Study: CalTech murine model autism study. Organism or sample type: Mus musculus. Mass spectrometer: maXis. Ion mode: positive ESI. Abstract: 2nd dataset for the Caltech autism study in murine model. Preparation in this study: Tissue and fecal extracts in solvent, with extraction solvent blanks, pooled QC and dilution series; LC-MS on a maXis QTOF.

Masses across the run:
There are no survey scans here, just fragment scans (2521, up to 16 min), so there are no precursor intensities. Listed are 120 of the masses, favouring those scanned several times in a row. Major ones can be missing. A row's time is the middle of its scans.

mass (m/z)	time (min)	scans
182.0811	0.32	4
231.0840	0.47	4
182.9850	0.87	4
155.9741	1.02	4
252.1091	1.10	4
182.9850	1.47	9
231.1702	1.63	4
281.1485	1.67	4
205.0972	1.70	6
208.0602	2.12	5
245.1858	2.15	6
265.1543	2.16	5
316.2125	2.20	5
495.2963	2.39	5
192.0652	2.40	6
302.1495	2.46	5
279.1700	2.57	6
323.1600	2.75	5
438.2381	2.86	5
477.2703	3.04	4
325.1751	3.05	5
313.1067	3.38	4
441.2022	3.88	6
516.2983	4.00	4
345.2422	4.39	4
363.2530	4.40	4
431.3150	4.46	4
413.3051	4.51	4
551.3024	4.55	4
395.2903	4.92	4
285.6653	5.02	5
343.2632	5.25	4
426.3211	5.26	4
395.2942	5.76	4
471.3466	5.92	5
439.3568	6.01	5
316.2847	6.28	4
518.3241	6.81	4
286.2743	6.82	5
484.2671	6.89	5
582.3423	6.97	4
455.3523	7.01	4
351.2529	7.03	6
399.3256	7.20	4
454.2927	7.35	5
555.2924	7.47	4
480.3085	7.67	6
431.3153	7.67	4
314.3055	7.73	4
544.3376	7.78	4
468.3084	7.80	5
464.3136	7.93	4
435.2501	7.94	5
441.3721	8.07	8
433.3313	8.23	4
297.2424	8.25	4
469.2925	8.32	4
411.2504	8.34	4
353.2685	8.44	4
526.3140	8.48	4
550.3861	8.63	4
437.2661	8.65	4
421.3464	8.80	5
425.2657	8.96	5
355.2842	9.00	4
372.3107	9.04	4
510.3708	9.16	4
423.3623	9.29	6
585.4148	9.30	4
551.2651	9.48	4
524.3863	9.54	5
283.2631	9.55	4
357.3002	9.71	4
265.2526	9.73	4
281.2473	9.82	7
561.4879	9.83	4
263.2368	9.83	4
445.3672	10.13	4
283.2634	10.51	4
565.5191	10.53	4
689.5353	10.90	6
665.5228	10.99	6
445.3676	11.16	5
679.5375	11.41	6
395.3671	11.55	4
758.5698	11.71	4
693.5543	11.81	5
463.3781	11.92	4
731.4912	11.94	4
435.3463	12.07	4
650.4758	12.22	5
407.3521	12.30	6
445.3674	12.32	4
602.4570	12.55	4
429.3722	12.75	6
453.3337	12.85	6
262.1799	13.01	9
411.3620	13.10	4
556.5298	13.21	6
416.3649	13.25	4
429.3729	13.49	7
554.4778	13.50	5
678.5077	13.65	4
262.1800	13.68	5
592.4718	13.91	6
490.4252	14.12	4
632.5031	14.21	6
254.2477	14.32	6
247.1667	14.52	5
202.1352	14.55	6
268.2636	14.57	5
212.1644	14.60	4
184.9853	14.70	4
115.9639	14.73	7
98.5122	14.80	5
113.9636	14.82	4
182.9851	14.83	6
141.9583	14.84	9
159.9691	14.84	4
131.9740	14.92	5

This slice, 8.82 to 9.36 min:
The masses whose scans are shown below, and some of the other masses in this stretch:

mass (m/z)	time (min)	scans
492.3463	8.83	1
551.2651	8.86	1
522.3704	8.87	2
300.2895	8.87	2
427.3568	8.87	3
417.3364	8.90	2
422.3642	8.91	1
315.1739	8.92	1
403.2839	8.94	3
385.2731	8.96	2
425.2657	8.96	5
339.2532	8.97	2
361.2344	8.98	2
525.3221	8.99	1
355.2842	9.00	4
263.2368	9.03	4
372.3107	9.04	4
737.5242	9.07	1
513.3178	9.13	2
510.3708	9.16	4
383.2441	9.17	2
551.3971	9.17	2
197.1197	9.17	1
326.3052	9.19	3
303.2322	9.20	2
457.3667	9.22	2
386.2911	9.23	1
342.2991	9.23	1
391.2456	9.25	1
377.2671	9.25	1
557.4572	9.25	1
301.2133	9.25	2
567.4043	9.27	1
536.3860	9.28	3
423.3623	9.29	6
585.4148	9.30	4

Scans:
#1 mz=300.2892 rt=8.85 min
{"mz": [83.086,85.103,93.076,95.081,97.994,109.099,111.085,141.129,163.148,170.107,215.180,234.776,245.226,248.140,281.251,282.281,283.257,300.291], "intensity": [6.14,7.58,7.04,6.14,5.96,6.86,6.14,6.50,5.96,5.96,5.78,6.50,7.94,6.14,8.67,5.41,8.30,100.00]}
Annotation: Assigned ions: 163.148 C12H19+, 83.086 C6H11+. Best ion formula, uncertain: C18H38NO2+.

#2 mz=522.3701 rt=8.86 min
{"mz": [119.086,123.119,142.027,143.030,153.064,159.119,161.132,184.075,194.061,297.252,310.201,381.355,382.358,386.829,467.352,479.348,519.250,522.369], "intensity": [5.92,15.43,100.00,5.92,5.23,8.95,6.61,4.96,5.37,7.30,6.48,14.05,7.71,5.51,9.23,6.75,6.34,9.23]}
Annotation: Best ion formula, uncertain: C30H53NO4P+.

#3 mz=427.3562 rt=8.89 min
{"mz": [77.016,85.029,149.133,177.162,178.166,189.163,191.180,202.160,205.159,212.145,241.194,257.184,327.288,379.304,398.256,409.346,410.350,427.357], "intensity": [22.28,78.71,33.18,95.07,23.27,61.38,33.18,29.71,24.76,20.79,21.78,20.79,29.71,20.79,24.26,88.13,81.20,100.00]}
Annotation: Fragments: 409.346 C29H45O+, 189.163 C14H21+. Best ion formula, uncertain: C29H47O2+.

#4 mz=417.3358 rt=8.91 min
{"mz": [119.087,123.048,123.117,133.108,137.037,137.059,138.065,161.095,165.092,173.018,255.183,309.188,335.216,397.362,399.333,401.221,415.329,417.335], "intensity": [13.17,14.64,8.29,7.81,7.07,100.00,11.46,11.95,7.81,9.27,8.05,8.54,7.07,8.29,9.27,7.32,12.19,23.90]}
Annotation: Assigned product ions: 137.059 C8H9O2+, 123.117 C9H15+. Best ion formula, uncertain: C27H45O3+.

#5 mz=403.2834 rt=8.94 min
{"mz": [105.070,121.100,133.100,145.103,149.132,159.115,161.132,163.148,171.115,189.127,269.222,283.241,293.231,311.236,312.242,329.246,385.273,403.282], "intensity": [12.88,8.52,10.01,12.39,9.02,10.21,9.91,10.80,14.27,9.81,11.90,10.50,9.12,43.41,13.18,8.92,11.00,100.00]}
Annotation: Fragments: 385.273 C25H37O3+, 311.236 C22H31O+, 105.070 C8H9+. Best ion formula, uncertain: C25H39O4+.

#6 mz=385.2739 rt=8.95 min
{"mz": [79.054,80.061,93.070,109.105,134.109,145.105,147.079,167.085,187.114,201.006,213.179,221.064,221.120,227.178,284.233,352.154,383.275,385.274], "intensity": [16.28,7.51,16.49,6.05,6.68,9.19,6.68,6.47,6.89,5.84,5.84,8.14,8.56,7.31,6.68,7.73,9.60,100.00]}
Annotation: Assigned ions: 227.178 C17H23+, 167.085 C13H11+, 93.070 C7H9+, 79.054 C6H7+. Best ion formula, uncertain: C25H37O3+.

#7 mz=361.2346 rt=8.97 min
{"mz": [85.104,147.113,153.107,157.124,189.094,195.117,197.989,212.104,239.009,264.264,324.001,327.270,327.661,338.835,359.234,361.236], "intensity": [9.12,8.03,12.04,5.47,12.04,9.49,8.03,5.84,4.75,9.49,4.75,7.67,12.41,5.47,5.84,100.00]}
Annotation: Best ion formula, uncertain: C20H34NaO4+. Another ion of the same compound would help confirm this.

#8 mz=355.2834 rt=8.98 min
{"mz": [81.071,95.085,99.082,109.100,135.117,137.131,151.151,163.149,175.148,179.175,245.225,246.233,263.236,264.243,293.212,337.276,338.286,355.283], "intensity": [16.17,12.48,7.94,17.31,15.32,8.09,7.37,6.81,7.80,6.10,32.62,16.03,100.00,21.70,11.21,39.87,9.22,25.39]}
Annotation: Fragments: 263.236 C18H31O+, 109.100 C8H13+, 81.071 C6H9+. Likely the lipid MG 18:2 (C21H38O4, [M+H]+).

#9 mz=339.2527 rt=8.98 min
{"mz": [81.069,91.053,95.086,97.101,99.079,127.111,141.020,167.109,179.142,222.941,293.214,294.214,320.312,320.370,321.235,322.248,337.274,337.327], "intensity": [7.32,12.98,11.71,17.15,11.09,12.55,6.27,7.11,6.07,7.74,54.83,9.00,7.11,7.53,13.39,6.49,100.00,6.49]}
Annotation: Assigned ions: 127.111 C8H15O+, 97.101 C7H13+, 95.086 C7H11+, 81.069 C6H9+. Best ion formula, uncertain: C20H35O4+. Some main peaks are unassigned, so the spectrum may be mixed.

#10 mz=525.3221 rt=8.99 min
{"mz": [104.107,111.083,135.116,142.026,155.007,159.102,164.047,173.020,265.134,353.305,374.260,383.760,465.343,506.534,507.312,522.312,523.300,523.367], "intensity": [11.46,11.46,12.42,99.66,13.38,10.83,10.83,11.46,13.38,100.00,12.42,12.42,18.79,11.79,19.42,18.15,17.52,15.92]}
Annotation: Neutral losses: H2O to 507.312. Fragments with one fitting formula: 159.102 C8H15O3+, 104.107 C5H14NO+.

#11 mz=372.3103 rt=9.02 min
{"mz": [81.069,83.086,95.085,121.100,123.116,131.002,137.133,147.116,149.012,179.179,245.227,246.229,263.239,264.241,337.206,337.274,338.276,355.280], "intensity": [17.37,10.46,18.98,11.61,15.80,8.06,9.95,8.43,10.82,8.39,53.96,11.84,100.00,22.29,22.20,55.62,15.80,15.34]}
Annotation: Comes out with scan 8, and the two masses fit one molecule, C21H38O4, as [M+H]+ there and [M+NH4]+ here. That would make the ion C21H42NO4+.

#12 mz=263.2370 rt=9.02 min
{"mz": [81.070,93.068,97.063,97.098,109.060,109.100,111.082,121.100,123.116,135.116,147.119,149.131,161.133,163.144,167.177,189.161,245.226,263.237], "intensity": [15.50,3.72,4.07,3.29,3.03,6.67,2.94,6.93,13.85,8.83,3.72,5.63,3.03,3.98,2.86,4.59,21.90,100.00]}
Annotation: Ion formula C18H31O+; adduct and structure open. A better scan would help confirm this.

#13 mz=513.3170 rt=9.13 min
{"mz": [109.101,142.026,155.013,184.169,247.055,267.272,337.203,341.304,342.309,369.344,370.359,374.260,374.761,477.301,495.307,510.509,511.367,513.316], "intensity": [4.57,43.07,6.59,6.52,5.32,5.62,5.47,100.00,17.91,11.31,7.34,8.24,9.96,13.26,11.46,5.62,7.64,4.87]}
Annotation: Tentatively the lipid LPG 18:0 (C24H49O9P, [M+H]+). A better scan would help confirm this.

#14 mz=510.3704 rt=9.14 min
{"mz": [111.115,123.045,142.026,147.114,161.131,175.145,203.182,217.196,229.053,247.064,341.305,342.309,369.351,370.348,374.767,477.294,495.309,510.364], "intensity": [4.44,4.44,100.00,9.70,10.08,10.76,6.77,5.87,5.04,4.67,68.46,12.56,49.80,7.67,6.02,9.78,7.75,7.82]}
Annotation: Tentatively CC(C)CCCC(C)C1CCC2C3CC=C4CC(OP(=O)(O)OCCN)CCC4(C)C3CCC12C or a related isomer (C29H52NO4P, [M+H]+). Class: Steroids and steroid derivatives. A better scan would help confirm this.
Structure candidates, most likely first:
  CC(C)CCCC(C)C1CCC2C3CC=C4CC(OP(=O)(O)OCCN)CCC4(C)C3CCC12C as [M+H]+: 13%
  CC(C)CCCC(C)C1CCC2C3CC=C4CC(OP5(=O)OCCO5)CCC4(C)C3CCC12C as [M+NH4]+: 7%
  something else: 80%

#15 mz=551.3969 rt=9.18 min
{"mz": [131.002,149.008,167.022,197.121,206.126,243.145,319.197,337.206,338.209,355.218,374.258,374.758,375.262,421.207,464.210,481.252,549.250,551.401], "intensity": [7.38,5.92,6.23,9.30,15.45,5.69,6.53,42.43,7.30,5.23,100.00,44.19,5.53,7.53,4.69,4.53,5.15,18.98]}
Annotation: Ion formula C31H56N2O4P+; adduct and structure open. Another ion of the same compound would help confirm this.

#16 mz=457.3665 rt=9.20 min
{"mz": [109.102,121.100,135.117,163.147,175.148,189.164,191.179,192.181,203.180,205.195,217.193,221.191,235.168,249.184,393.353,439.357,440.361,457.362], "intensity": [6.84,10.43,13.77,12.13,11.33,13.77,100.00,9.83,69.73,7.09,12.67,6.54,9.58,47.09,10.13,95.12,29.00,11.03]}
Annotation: Fragments: 439.357 C30H47O2+, 249.184 C16H25O2+, 203.180 C15H23+, 191.179 C14H23+. Tentatively Oleanolic acid, CC1(C)CCC2(C(=O)O)CCC3(C)C(=CCC4C5(C)CCC(O)C(C)(C)C5CCC43C)C2C1 or a related isomer (C30H48O3, [M+H]+). Class: Prenol lipids.
Structure candidates for C30H48O3 [M+H]+, most likely first:
  Oleanolic acid, CC1(C)CCC2(C(=O)O)CCC3(C)C(=CCC4C5(C)CCC(O)C(C)(C)C5CCC43C)C2C1: 20%
  Ursolic acid, CC1CCC2(C(=O)O)CCC3(C)C(=CCC4C5(C)CCC(O)C(C)(C)C5CCC43C)C2C1C: 12%
  Katonic acid, CC1(C(=O)O)CCC2(C)CCC3(C)C(=CCC4C5(C)CCC(O)C(C)(C)C5CCC43C)C2C1: 7%
  Ursolic acid (Malol), CC1CC(C(=O)O)C2CCC3(C)C(=CCC4C5(C)CCC(O)C(C)(C)C5CCC43C)C2C1C: 5%
  Oleanolic Acid (Caryophyllin), CC1(C)CC(C(=O)O)C2CCC3(C)C(=CCC4C5(C)CCC(O)C(C)(C)C5CCC43C)C2C1: 5%
  something else: 51%

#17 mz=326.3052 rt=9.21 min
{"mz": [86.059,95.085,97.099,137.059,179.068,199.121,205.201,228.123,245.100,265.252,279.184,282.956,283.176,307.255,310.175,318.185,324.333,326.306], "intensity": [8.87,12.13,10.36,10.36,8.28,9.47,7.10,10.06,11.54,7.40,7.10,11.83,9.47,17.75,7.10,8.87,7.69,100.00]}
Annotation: Fragments: 265.252 C18H33O+, 95.085 C7H11+, 86.059 C4H8NO+. Ion formula C20H40NO2+; adduct and structure open.

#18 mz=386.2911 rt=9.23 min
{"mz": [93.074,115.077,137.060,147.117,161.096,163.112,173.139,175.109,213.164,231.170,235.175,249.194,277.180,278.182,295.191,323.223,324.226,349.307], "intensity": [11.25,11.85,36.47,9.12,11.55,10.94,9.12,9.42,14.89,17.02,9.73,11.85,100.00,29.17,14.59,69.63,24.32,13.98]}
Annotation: Fragments with one fitting formula: 147.117 C11H15+, 137.060 C8H9O2+.

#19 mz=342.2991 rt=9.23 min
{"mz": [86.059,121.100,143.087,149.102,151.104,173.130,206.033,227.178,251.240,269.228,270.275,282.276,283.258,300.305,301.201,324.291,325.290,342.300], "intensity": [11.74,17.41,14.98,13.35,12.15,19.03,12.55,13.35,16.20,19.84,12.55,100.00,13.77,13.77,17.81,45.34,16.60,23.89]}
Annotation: Best ion formula, uncertain: C20H40NO3+. A better scan would help confirm this. Some main peaks are unassigned, so the spectrum may be mixed.

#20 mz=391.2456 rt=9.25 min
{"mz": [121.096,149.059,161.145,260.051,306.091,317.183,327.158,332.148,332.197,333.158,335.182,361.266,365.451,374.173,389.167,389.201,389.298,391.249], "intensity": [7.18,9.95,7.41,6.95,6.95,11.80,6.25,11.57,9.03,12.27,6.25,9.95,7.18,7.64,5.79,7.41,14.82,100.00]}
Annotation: Neutral losses: C4H8 to 335.182.

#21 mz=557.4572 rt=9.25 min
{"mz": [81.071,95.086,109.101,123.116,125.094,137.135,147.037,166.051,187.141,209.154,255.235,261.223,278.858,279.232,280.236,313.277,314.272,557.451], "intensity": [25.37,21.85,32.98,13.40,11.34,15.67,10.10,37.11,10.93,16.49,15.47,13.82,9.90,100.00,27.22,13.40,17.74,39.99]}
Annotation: Assigned ions: 279.232 C18H31O2+, 209.154 C13H21O2+, 109.101 C8H13+, 95.086 C7H11+. Best ion formula, uncertain: C36H61O4+.

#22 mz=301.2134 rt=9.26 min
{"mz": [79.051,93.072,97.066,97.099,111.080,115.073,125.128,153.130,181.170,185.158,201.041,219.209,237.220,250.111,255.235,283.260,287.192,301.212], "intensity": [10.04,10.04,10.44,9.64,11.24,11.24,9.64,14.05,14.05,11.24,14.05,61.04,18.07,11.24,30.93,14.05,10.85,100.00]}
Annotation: Fragments with one fitting formula: 111.080 C7H11O+.

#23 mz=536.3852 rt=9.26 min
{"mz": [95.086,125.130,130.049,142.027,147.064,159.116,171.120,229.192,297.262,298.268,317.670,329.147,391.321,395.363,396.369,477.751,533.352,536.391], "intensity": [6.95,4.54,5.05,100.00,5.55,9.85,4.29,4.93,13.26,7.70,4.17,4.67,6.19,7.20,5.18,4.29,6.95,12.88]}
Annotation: Best ion formula, uncertain: C31H55NO4P+. A better scan would help confirm this.

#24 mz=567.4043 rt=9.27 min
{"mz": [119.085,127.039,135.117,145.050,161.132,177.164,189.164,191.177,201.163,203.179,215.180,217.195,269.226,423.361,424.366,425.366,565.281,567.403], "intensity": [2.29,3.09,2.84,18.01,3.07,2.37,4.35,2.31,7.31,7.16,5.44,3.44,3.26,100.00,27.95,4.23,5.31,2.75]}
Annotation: Assigned ions: 423.361 C30H47O+, 215.180 C16H23+, 203.179 C15H23+, 201.163 C15H21+, 189.164 C14H21+, 145.050 C6H9O4+. Best ion formula, uncertain: C36H55O5+. Class: Prenol lipids.
Structure candidates for C36H56O6 [M+H-H2O]+, most likely first:
  CC1=C(O)C(=O)CC(OC2CC(C)(C)CC3C4=CCC5C6(C)CCC(O)C(C)(CO)C6CCC5(C)C4(C)CCC23C)O1: 14%
  something else: 86%

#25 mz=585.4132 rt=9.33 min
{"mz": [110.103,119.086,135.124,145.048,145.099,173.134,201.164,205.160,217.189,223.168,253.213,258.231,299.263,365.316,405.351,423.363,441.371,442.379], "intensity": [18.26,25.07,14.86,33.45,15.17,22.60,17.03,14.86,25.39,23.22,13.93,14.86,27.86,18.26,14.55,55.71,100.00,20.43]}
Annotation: Assigned ions: 441.371 C30H49O2+, 423.363 C30H47O+, 223.168 C14H23O2+, 201.164 C15H21+, 145.048 C6H9O4+, 119.086 C9H11+. Best ion formula, uncertain: C36H57O6+.

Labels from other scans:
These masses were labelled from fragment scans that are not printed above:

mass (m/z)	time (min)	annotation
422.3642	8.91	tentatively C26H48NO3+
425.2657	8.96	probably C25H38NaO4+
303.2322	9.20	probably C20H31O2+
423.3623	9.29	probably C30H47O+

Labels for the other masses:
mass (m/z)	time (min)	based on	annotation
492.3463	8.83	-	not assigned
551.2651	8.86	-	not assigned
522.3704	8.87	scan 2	tentatively C30H53NO4P+
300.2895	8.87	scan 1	tentatively C18H38NO2+
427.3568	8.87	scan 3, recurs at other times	tentatively C29H47O2+ (perhaps background, or a peak's tail)
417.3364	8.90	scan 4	tentatively C27H45O3+
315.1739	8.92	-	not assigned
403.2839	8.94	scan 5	tentatively C25H39O4+
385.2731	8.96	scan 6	tentatively C25H37O3+
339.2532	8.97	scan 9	tentatively C20H35O4+ (the spectrum may be mixed)
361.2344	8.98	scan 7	tentatively C20H34NaO4+
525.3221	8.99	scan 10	not assigned
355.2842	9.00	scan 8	likely MG 18:2, C21H38O4 [M+H]+
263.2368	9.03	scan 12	probably C18H31O+
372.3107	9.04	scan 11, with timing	probably [M+NH4]+ of the molecule that gives 355.2842 (likely MG 18:2)
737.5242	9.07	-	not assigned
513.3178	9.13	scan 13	tentatively LPG 18:0, C24H49O9P [M+H]+
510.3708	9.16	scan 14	tentatively CC(C)CCCC(C)C1CCC2C3CC=C4CC(OP(=O)(O)OCCN)CCC4(C)C3CCC12C or an isomer, C29H52NO4P [M+H]+
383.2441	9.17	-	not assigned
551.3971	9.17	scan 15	probably C31H56N2O4P+
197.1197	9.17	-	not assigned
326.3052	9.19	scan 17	probably C20H40NO2+
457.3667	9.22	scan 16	tentatively Oleanolic acid or an isomer, C30H48O3 [M+H]+
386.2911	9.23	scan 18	not assigned
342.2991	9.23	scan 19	tentatively C20H40NO3+ (the spectrum may be mixed)
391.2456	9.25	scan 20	not assigned
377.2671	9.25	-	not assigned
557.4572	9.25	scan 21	tentatively C36H61O4+
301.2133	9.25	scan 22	not assigned
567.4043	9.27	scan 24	tentatively C36H55O5+
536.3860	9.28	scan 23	tentatively C31H55NO4P+
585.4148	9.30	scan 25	tentatively C36H57O6+

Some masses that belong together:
- At 9.00 min, 2 masses probably come from one molecule, likely MG 18:2 (C21H38O4): 355.2842 [M+H]+ and 372.3107 [M+NH4]+.